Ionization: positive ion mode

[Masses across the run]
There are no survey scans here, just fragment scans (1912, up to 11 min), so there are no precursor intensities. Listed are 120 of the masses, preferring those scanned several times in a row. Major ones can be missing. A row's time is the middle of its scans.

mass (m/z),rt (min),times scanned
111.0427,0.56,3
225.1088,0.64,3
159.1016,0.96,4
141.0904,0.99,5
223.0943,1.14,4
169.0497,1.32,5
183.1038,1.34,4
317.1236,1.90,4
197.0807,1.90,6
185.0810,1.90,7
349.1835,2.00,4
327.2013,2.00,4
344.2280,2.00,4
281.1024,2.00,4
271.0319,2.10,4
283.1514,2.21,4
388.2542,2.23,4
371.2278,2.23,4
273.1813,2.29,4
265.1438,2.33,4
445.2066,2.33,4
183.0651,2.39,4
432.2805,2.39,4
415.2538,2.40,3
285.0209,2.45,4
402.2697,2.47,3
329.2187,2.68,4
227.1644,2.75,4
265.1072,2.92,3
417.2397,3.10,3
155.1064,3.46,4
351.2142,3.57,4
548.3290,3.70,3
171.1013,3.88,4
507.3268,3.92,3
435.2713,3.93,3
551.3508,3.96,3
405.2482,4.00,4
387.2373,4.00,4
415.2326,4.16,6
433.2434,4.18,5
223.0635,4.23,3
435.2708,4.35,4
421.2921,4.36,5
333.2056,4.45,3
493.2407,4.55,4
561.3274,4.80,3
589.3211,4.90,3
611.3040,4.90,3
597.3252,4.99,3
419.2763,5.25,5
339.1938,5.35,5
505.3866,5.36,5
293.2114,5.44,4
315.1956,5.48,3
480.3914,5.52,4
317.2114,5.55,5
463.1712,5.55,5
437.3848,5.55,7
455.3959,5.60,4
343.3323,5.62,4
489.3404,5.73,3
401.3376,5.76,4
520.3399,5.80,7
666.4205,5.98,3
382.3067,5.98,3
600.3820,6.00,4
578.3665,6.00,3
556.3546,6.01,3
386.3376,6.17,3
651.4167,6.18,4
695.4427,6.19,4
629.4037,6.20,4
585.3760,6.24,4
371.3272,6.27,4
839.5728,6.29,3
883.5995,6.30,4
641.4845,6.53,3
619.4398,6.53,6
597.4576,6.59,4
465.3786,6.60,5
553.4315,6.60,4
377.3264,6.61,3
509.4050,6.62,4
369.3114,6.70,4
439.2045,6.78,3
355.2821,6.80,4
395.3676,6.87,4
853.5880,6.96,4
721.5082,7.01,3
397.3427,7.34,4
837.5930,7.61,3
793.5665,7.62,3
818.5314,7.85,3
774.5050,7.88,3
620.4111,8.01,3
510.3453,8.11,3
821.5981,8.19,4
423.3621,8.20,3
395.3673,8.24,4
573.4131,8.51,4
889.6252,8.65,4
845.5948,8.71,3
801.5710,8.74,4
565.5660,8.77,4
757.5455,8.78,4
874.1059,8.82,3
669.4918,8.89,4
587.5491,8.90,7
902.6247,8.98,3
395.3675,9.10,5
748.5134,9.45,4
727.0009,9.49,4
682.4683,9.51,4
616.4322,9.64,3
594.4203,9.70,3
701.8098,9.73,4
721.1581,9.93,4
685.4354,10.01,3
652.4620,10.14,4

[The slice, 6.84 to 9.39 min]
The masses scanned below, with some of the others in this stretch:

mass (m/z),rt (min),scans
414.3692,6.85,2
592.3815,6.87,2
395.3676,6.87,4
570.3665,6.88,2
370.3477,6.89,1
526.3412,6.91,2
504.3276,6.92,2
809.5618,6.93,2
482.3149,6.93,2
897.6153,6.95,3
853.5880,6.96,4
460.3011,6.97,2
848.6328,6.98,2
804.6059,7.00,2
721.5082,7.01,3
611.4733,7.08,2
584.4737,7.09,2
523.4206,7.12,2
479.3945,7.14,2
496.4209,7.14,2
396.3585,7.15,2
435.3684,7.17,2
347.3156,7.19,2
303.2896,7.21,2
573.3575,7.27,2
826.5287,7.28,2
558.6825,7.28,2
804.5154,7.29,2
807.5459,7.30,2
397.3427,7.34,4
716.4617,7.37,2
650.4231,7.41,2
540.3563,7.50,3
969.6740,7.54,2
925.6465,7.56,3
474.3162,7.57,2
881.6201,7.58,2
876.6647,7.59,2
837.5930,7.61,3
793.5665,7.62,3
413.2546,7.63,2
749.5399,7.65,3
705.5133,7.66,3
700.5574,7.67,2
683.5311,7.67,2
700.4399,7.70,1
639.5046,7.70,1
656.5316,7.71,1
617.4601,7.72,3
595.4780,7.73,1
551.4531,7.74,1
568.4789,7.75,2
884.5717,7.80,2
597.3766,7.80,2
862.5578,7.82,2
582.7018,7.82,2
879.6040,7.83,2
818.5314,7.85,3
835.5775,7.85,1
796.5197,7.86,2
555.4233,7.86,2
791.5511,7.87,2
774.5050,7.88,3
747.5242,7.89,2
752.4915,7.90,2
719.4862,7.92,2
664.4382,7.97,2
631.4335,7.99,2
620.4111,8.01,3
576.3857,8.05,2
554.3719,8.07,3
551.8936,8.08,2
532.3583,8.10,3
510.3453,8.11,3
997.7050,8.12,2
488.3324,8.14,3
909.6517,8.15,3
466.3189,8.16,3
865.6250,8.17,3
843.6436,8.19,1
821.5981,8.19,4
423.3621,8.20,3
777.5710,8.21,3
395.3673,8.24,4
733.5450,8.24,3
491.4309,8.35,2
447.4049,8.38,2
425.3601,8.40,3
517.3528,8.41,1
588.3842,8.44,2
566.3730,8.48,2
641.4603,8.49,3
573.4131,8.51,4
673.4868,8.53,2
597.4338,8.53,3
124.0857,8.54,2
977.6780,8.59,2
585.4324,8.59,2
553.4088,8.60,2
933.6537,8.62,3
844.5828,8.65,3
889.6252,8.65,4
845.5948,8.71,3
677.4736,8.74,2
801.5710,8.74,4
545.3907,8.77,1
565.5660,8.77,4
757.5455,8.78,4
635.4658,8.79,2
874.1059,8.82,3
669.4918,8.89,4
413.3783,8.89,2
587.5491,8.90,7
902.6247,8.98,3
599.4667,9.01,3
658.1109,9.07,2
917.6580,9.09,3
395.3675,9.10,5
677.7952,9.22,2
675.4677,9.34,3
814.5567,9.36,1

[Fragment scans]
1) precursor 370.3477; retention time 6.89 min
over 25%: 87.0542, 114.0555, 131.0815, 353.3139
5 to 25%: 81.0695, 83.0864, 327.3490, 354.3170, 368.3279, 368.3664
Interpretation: Small ions: 131.0815 C5H11N2O2+, 114.0555 C5H8NO2+, 81.0695 C6H9+.

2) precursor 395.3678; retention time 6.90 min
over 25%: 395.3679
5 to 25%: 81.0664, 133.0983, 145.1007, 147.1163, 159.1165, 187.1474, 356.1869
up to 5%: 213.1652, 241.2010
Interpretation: Likely formula C29H50O2 ([M+H-2H2O]+, ion C29H47+).

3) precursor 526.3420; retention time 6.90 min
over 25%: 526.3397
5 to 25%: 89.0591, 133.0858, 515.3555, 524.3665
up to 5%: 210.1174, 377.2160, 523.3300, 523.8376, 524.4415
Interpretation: Small ions: 133.0858 C6H13O3+, 89.0591 C4H9O2+.

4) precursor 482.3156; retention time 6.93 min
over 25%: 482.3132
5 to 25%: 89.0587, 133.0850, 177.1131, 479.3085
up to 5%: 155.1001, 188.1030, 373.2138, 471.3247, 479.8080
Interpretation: Unknown.

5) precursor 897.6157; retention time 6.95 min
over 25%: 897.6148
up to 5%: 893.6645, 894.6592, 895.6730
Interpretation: Ion formula probably C44H90NaO16+. Another ion of the same compound would help confirm this.

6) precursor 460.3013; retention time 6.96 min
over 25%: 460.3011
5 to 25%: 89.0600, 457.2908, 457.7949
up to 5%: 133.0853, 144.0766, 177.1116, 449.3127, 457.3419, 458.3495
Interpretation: Small ions: 144.0766 C5H10N3O2+, 89.0600 C4H9O2+.

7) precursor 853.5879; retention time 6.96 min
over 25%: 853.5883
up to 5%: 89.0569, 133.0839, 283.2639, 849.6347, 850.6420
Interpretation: Ion formula probably C42H86NaO15+. Another ion of the same compound would help confirm this.

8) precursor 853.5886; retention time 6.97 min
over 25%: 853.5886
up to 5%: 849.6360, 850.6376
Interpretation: Ion formula probably C42H86NaO15+. Another ion of the same compound would help confirm this.

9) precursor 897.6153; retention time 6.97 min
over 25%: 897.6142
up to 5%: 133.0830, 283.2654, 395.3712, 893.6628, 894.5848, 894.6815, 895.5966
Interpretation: Ion formula probably C44H90NaO16+. Another ion of the same compound would help confirm this.

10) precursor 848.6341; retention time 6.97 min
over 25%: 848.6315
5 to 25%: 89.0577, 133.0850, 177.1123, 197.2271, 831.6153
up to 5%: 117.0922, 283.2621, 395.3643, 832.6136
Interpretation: Ion formula probably C42H90NO15+. This scan alone may not settle the call.

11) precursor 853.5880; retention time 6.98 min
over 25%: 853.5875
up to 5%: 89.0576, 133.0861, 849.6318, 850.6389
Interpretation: Ion formula probably C42H86NaO15+. Another ion of the same compound would help confirm this.

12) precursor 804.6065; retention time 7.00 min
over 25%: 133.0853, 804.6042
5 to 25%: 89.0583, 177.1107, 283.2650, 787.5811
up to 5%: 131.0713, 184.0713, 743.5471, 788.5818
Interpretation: Ion formula probably C40H86NO14+. This scan alone may not settle the call.

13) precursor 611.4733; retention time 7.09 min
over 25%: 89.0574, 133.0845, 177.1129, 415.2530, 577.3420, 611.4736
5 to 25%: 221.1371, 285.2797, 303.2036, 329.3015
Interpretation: Ion formula probably C32H67O10+. This scan alone may not settle the call.

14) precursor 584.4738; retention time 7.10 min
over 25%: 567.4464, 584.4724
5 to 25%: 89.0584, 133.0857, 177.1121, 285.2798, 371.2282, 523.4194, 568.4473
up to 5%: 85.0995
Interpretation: Tentatively CCCCCCCCCCCCCCOCCOCCOCCOCCOCCOCCOCCOCCO or a related isomer (C30H62O9, [M+NH4]+). Estimated probability 0.51.
Fragment ions:
  133.0857 C6H13O3+
  371.2282 C16H35O9+
  523.4194 C28H59O8+
  567.4464 C30H63O9+
  584.4724 C30H66NO9+ precursor

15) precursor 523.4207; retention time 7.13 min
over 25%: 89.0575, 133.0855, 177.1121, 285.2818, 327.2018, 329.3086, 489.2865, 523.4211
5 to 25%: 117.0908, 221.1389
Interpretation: Ion formula probably C28H59O8+. This scan alone may not settle the call.

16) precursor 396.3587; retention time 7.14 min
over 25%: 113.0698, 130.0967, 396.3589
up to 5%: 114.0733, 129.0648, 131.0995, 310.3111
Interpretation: Ion formula probably C23H46N3O2+. This scan alone may not settle the call. Estimated probability 0.79.
Fragment ions:
  113.0698 C5H9N2O+
  129.0648 C5H9N2O2+
  130.0967 C5H12N3O+
  310.3111 C20H40NO+
  396.3589 C23H46N3O2+ precursor

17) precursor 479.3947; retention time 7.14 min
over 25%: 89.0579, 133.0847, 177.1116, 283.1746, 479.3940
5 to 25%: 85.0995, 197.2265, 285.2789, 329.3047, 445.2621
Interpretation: Likely formula C26H54O7 ([M+H]+, ion C26H55O7+). This scan alone may not settle the call. Estimated probability 0.75.
Fragment ions:
  197.2265 C14H29+
  283.1746 C12H27O7+
  285.2789 C18H37O2+
  329.3047 C20H41O3+
  479.3940 C26H55O7+ precursor
Structure candidates for C26H54O7 [M+H]+, most likely first:
  3,6,9,12,15,18-Hexaoxadotriacontan-1-ol, CCCCCCCCCCCCCCOCCOCCOCCOCCOCCOCCO: 0.18
  CCCCCCCCCCOCCOCCOCCOCCOCCOCCCCCCO: 0.03
  something else: 0.79

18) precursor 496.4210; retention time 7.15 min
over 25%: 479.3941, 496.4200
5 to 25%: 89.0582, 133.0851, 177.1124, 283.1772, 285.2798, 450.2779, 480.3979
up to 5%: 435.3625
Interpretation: Appears at about the same time as scan 17, and the two masses fit one molecule, C26H54O7, as [M+H]+ there and [M+NH4]+ here. That would make the ion C26H58NO7+.
Fragment ions:
  479.3941 C26H55O7+
  496.4200 C26H58NO7+ precursor
Structure candidates for C26H54O7 [M+NH4]+, most likely first:
  3,6,9,12,15,18-Hexaoxadotriacontan-1-ol, CCCCCCCCCCCCCCOCCOCCOCCOCCOCCOCCO: 0.24
  something else: 0.76

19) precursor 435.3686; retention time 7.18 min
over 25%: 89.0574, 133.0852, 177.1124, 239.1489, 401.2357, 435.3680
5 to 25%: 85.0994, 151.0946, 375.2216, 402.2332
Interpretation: Likely formula C24H50O6 ([M+H]+, ion C24H51O6+).

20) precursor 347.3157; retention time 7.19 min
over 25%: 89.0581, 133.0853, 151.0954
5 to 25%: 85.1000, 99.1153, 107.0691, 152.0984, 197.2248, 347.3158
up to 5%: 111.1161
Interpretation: Likely formula C20H42O4 ([M+H]+, ion C20H43O4+). This scan alone may not settle the call. Estimated probability 0.85.
Fragment ions:
  111.1161 C8H15+
  151.0954 C6H15O4+
  347.3158 C20H43O4+ precursor
Structure candidates for C20H42O4 [M+H]+, most likely first:
  2-[2-(2-tetradecoxyethoxy)ethoxy]ethanol, CCCCCCCCCCCCCCOCCOCCOCCO: 0.34
  2-[2-(2-tetradecan-5-yloxyethoxy)ethoxy]ethanol, CCCCCCCCCC(CCCC)OCCOCCOCCO: 0.03
  something else: 0.63

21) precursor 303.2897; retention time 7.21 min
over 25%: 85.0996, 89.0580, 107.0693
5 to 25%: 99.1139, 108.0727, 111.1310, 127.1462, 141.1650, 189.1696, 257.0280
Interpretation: Ion formula probably C18H39O3+. This scan alone may not settle the call. Much of the strong signal is not assigned to this ion.

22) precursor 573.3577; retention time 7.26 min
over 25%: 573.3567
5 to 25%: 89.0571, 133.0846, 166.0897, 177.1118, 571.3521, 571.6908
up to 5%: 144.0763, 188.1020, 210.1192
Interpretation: Small ions: 144.0763 C5H10N3O2+.

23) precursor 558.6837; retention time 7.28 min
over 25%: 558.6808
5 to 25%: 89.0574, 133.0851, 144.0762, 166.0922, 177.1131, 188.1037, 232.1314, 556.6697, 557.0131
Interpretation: Small ions: 144.0762 C5H10N3O2+.

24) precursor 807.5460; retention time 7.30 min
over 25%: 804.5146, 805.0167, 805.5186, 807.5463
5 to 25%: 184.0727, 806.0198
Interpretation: Ion formula probably C40H80NaO14+. Another ion of the same compound would help confirm this.

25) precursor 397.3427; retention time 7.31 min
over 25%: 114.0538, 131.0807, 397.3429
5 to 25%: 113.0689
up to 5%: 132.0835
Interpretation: Ion formula probably C26H46NaO+. Possibly formed in the source. Much of the strong signal is not assigned to this ion.

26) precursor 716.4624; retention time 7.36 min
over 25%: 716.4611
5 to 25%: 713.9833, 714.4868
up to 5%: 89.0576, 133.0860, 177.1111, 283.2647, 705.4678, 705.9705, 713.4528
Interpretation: Ion formula probably C34H70NO12S+. This scan alone may not settle the call.

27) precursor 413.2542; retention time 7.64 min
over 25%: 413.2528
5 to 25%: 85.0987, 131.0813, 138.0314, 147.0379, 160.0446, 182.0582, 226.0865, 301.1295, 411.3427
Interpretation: Small ions: 131.0813 C5H11N2O2+.

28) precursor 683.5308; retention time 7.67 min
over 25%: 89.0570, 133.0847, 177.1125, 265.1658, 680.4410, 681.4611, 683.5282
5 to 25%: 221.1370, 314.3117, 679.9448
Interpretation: Ion formula probably C36H75O11+. This scan alone may not settle the call.

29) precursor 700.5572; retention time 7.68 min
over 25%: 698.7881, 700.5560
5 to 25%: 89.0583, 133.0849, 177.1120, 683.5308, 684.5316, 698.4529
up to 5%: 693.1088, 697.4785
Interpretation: Ion formula probably C36H78NO11+.

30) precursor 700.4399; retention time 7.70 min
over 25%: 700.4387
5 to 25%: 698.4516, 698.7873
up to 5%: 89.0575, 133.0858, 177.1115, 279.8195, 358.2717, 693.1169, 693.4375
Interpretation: Small ions: 133.0858 C6H13O3+.

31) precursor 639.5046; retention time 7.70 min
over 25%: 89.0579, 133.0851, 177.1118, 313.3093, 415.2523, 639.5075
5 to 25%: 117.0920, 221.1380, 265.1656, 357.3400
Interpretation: No annotation.

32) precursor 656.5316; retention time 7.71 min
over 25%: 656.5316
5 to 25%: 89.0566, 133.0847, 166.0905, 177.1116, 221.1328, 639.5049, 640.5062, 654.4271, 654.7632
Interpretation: Ion formula probably C34H74NO10+. This scan alone may not settle the call.

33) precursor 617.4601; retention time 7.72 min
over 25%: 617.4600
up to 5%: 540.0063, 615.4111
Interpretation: Ion formula probably C32H66NaO9+. Another ion of the same compound would help confirm this.

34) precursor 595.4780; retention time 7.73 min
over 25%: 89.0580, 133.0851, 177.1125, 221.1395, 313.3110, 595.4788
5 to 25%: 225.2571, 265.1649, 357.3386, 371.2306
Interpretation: Likely formula C32H66O9 ([M+H]+, ion C32H67O9+). This scan alone may not settle the call. Estimated probability 0.77.
Fragment ions:
  225.2571 C16H33+
  265.1649 C12H25O6+
  313.3110 C20H41O2+
  595.4788 C32H67O9+ precursor
Structure candidates for C32H66O9 [M+H]+, most likely first:
  CCCCCCCCCCCCCCCCOCCOCCOCCOCCOCCOCCOCCOCCO: 0.31
  something else: 0.69

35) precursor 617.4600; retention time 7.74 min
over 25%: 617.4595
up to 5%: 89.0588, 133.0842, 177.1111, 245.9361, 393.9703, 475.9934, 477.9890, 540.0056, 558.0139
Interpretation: Elutes with scan 34, and the two masses fit one molecule, C32H66O9, as [M+H]+ there and [M+Na]+ here. That would make the ion C32H66NaO9+.

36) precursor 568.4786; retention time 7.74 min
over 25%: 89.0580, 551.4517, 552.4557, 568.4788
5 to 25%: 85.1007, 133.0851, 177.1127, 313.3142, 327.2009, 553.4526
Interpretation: Tentatively CCCCCCCCCCCCCCCCOCCOCCOCCOCCOCCOCCOCCO or a related isomer (C30H62O8, [M+NH4]+). Estimated probability 0.65.
Fragment ions:
  85.1007 C6H13+
  327.2009 C14H31O8+
  551.4517 C30H63O8+
  568.4788 C30H66NO8+ precursor

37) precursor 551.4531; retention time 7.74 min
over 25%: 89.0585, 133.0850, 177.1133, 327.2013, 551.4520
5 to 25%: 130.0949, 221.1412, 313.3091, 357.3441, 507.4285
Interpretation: Comes out with scan 36, and together they fit one molecule, C30H62O8, as [M+NH4]+ there and [M+H]+ here. So this ion is probably C30H63O8+.

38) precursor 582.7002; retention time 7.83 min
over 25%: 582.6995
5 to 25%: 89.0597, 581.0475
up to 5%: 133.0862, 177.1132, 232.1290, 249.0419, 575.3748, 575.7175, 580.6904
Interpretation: Small ions: 133.0862 C6H13O3+, 89.0597 C4H9O2+.

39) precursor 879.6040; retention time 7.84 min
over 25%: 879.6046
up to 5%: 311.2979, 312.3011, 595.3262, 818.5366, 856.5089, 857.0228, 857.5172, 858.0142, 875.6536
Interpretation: Ion formula probably C44H88NaO15+. Another ion of the same compound would help confirm this.

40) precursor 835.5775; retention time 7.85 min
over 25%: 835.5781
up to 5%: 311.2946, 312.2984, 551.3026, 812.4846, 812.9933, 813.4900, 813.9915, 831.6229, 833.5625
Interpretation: Ion formula probably C42H84NaO14+. Another ion of the same compound would help confirm this.

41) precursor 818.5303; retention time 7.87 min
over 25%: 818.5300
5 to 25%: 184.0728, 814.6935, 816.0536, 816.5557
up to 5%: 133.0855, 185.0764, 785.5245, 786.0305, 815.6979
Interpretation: Ion formula probably C46H77NO9P+. This scan alone may not settle the call.

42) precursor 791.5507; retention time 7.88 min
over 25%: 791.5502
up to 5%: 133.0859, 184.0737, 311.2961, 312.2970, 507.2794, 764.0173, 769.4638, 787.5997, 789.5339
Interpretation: Ion formula probably C41H80N2O10P+. This scan alone may not settle the call.

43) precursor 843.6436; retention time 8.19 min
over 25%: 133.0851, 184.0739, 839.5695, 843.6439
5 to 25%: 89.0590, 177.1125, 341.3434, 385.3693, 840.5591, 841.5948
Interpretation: Small ions: 89.0590 C4H9O2+.

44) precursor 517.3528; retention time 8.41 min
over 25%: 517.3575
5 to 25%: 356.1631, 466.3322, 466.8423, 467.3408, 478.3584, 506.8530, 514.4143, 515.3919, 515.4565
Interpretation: Unassigned.

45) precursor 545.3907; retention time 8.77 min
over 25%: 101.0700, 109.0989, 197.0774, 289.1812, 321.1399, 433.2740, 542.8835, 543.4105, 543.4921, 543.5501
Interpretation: Unknown.

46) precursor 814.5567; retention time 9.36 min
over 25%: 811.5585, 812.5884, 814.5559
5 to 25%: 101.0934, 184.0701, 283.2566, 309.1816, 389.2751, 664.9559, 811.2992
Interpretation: Ion formula probably C42H82NNaO10P+.

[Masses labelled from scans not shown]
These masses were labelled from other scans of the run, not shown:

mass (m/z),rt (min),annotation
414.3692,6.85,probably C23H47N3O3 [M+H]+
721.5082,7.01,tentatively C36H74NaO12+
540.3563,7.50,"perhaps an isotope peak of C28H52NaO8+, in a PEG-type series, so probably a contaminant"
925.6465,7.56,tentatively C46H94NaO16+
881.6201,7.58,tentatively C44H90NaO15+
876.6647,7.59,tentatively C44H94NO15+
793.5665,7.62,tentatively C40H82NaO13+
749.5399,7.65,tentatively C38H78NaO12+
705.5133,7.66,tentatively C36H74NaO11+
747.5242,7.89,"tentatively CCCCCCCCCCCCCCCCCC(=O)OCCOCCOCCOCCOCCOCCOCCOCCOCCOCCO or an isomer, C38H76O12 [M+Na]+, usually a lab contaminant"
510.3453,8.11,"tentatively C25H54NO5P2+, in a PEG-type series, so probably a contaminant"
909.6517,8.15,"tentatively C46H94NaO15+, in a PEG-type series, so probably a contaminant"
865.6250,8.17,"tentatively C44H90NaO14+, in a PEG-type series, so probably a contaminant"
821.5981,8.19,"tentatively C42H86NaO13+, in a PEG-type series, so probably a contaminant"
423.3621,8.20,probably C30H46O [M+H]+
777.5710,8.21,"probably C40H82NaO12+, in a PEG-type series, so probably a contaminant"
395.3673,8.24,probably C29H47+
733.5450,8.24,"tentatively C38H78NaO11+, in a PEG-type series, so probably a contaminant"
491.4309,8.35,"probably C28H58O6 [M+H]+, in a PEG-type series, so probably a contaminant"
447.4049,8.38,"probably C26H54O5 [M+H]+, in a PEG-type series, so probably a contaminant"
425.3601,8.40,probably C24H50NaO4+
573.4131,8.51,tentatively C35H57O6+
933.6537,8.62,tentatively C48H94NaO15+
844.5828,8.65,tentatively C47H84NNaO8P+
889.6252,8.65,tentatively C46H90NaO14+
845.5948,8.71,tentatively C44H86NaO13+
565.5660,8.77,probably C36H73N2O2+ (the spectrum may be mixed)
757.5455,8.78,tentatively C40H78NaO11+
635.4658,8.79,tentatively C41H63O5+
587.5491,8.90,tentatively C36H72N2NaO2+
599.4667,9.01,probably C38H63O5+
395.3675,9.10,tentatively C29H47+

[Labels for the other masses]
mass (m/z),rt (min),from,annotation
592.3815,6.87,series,"probably a PEG-type polymer or detergent, in a series 44.026 Da apart in neutral mass"
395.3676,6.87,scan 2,probably C29H50O2 [M+H-2H2O]+
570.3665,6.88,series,"probably a PEG-type polymer or detergent, in a series 44.026 Da apart in neutral mass"
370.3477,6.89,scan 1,unknown
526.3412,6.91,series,"probably a PEG-type polymer or detergent, in a series 44.026 Da apart in neutral mass"
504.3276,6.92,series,"probably a PEG-type polymer or detergent, in a series 44.026 Da apart in neutral mass"
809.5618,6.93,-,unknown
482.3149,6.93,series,"probably a PEG-type polymer or detergent, in a series 44.026 Da apart in neutral mass"
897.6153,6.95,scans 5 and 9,tentatively C44H90NaO16+
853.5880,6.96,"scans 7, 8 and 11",tentatively C42H86NaO15+
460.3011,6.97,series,"probably a PEG-type polymer or detergent, in a series 44.026 Da apart in neutral mass"
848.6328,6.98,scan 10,tentatively C42H90NO15+
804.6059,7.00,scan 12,tentatively C40H86NO14+
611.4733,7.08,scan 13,"tentatively C32H67O10+, in a PEG-type series, so probably a contaminant"
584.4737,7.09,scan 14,"tentatively CCCCCCCCCCCCCCOCCOCCOCCOCCOCCOCCOCCOCCO or an isomer, C30H62O9 [M+NH4]+, usually a lab contaminant"
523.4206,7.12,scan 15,"tentatively C28H59O8+, in a PEG-type series, so probably a contaminant"
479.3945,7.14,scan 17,"probably C26H54O7 [M+H]+, in a PEG-type series, so probably a contaminant"
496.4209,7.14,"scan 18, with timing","probably [M+NH4]+ of the molecule that gives 479.3945 (C26H54O7), in a PEG-type series, so probably a contaminant"
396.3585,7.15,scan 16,tentatively C23H46N3O2+
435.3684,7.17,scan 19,"probably C24H50O6 [M+H]+, in a PEG-type series, so probably a contaminant"
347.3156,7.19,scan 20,"probably C20H42O4 [M+H]+, in a PEG-type series, so probably a contaminant"
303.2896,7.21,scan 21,"tentatively C18H39O3+ (the spectrum may be mixed), in a PEG-type series, so probably a contaminant"
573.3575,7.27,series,"probably a PEG-type polymer or detergent, in a series 44.026 Da apart in neutral mass"
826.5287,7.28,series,"probably a PEG-type polymer or detergent, in a series 44.026 Da apart in neutral mass"
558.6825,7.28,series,"probably a PEG-type polymer or detergent, in a series 44.026 Da apart in neutral mass"
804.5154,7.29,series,"probably a PEG-type polymer or detergent, in a series 44.026 Da apart in neutral mass"
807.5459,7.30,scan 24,tentatively C40H80NaO14+
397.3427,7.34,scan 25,tentatively C26H46NaO+ (the spectrum may be mixed)
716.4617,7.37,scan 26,"tentatively C34H70NO12S+, in a PEG-type series, so probably a contaminant"
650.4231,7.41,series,"probably a PEG-type polymer or detergent, in a series 44.026 Da apart in neutral mass"
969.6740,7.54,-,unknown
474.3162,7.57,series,"probably a PEG-type polymer or detergent, in a series 44.026 Da apart in neutral mass"
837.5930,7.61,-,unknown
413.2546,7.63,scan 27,unknown
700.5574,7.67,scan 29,tentatively C36H78NO11+
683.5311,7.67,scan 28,tentatively C36H75O11+
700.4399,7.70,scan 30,unknown
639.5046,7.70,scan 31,unknown
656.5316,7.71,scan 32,tentatively C34H74NO10+
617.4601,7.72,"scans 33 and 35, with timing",probably [M+Na]+ of the molecule that gives 595.4780 (C32H66O9)
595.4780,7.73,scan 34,probably C32H66O9 [M+H]+
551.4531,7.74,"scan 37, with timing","probably [M+H]+ of the molecule that gives 568.4789 (tentatively CCCCCCCCCCCCCCCCOCCOCCOCCOCCOCCOCCOCCO or an isomer), usually a lab contaminant"
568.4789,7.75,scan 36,"tentatively CCCCCCCCCCCCCCCCOCCOCCOCCOCCOCCOCCOCCO or an isomer, C30H62O8 [M+NH4]+, usually a lab contaminant"
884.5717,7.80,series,"probably a PEG-type polymer or detergent, in a series 44.026 Da apart in neutral mass"
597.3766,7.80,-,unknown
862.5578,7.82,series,"probably a PEG-type polymer or detergent, in a series 44.026 Da apart in neutral mass"
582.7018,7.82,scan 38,unknown
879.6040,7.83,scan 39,tentatively C44H88NaO15+
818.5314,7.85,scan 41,"tentatively C46H77NO9P+, in a PEG-type series, so probably a contaminant"
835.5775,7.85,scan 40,tentatively C42H84NaO14+
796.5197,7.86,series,"probably a PEG-type polymer or detergent, in a series 44.026 Da apart in neutral mass"
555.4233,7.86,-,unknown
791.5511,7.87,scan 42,tentatively C41H80N2O10P+
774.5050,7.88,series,"probably a PEG-type polymer or detergent, in a series 44.026 Da apart in neutral mass"
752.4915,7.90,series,"probably a PEG-type polymer or detergent, in a series 44.026 Da apart in neutral mass"
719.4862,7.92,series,"probably a PEG-type polymer or detergent, in a series 44.026 Da apart in neutral mass"
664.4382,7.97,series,"probably a PEG-type polymer or detergent, in a series 44.026 Da apart in neutral mass"
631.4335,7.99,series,"probably a PEG-type polymer or detergent, in a series 44.026 Da apart in neutral mass"
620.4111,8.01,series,"probably a PEG-type polymer or detergent, in a series 44.026 Da apart in neutral mass"
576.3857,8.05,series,"probably a PEG-type polymer or detergent, in a series 44.026 Da apart in neutral mass"
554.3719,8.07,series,"probably a PEG-type polymer or detergent, in a series 44.026 Da apart in neutral mass"
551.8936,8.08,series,"probably a PEG-type polymer or detergent, in a series 44.026 Da apart in neutral mass"
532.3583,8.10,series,"probably a PEG-type polymer or detergent, in a series 44.026 Da apart in neutral mass"
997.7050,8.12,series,"probably a PEG-type polymer or detergent, in a series 44.026 Da apart in neutral mass"
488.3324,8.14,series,"probably a PEG-type polymer or detergent, in a series 44.026 Da apart in neutral mass"
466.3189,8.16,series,"probably a PEG-type polymer or detergent, in a series 44.026 Da apart in neutral mass"
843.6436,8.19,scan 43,unknown
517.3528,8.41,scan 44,unknown
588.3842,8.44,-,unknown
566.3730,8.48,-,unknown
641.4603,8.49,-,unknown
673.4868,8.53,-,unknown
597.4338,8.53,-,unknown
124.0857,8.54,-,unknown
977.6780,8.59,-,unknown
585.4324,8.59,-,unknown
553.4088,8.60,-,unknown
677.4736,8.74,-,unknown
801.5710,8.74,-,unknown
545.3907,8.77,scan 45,unknown
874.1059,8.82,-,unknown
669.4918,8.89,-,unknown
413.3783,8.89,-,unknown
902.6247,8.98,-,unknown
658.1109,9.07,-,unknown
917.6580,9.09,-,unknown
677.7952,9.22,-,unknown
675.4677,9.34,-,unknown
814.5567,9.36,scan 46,tentatively C42H82NNaO10P+

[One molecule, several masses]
- At 7.14 min, 2 masses probably come from one molecule, C26H54O7, in a PEG-type series, so probably a contaminant: 479.3945 [M+H]+ and 496.4209 [M+NH4]+.
- At 7.73 min, 2 masses probably come from one molecule, C32H66O9: 595.4780 [M+H]+ and 617.4601 [M+Na]+.
- At 7.75 min, 2 masses probably come from one molecule, tentatively CCCCCCCCCCCCCCCCOCCOCCOCCOCCOCCOCCOCCO or an isomer (C30H62O8), usually a lab contaminant: 568.4789 [M+NH4]+ and 551.4531 [M+H]+.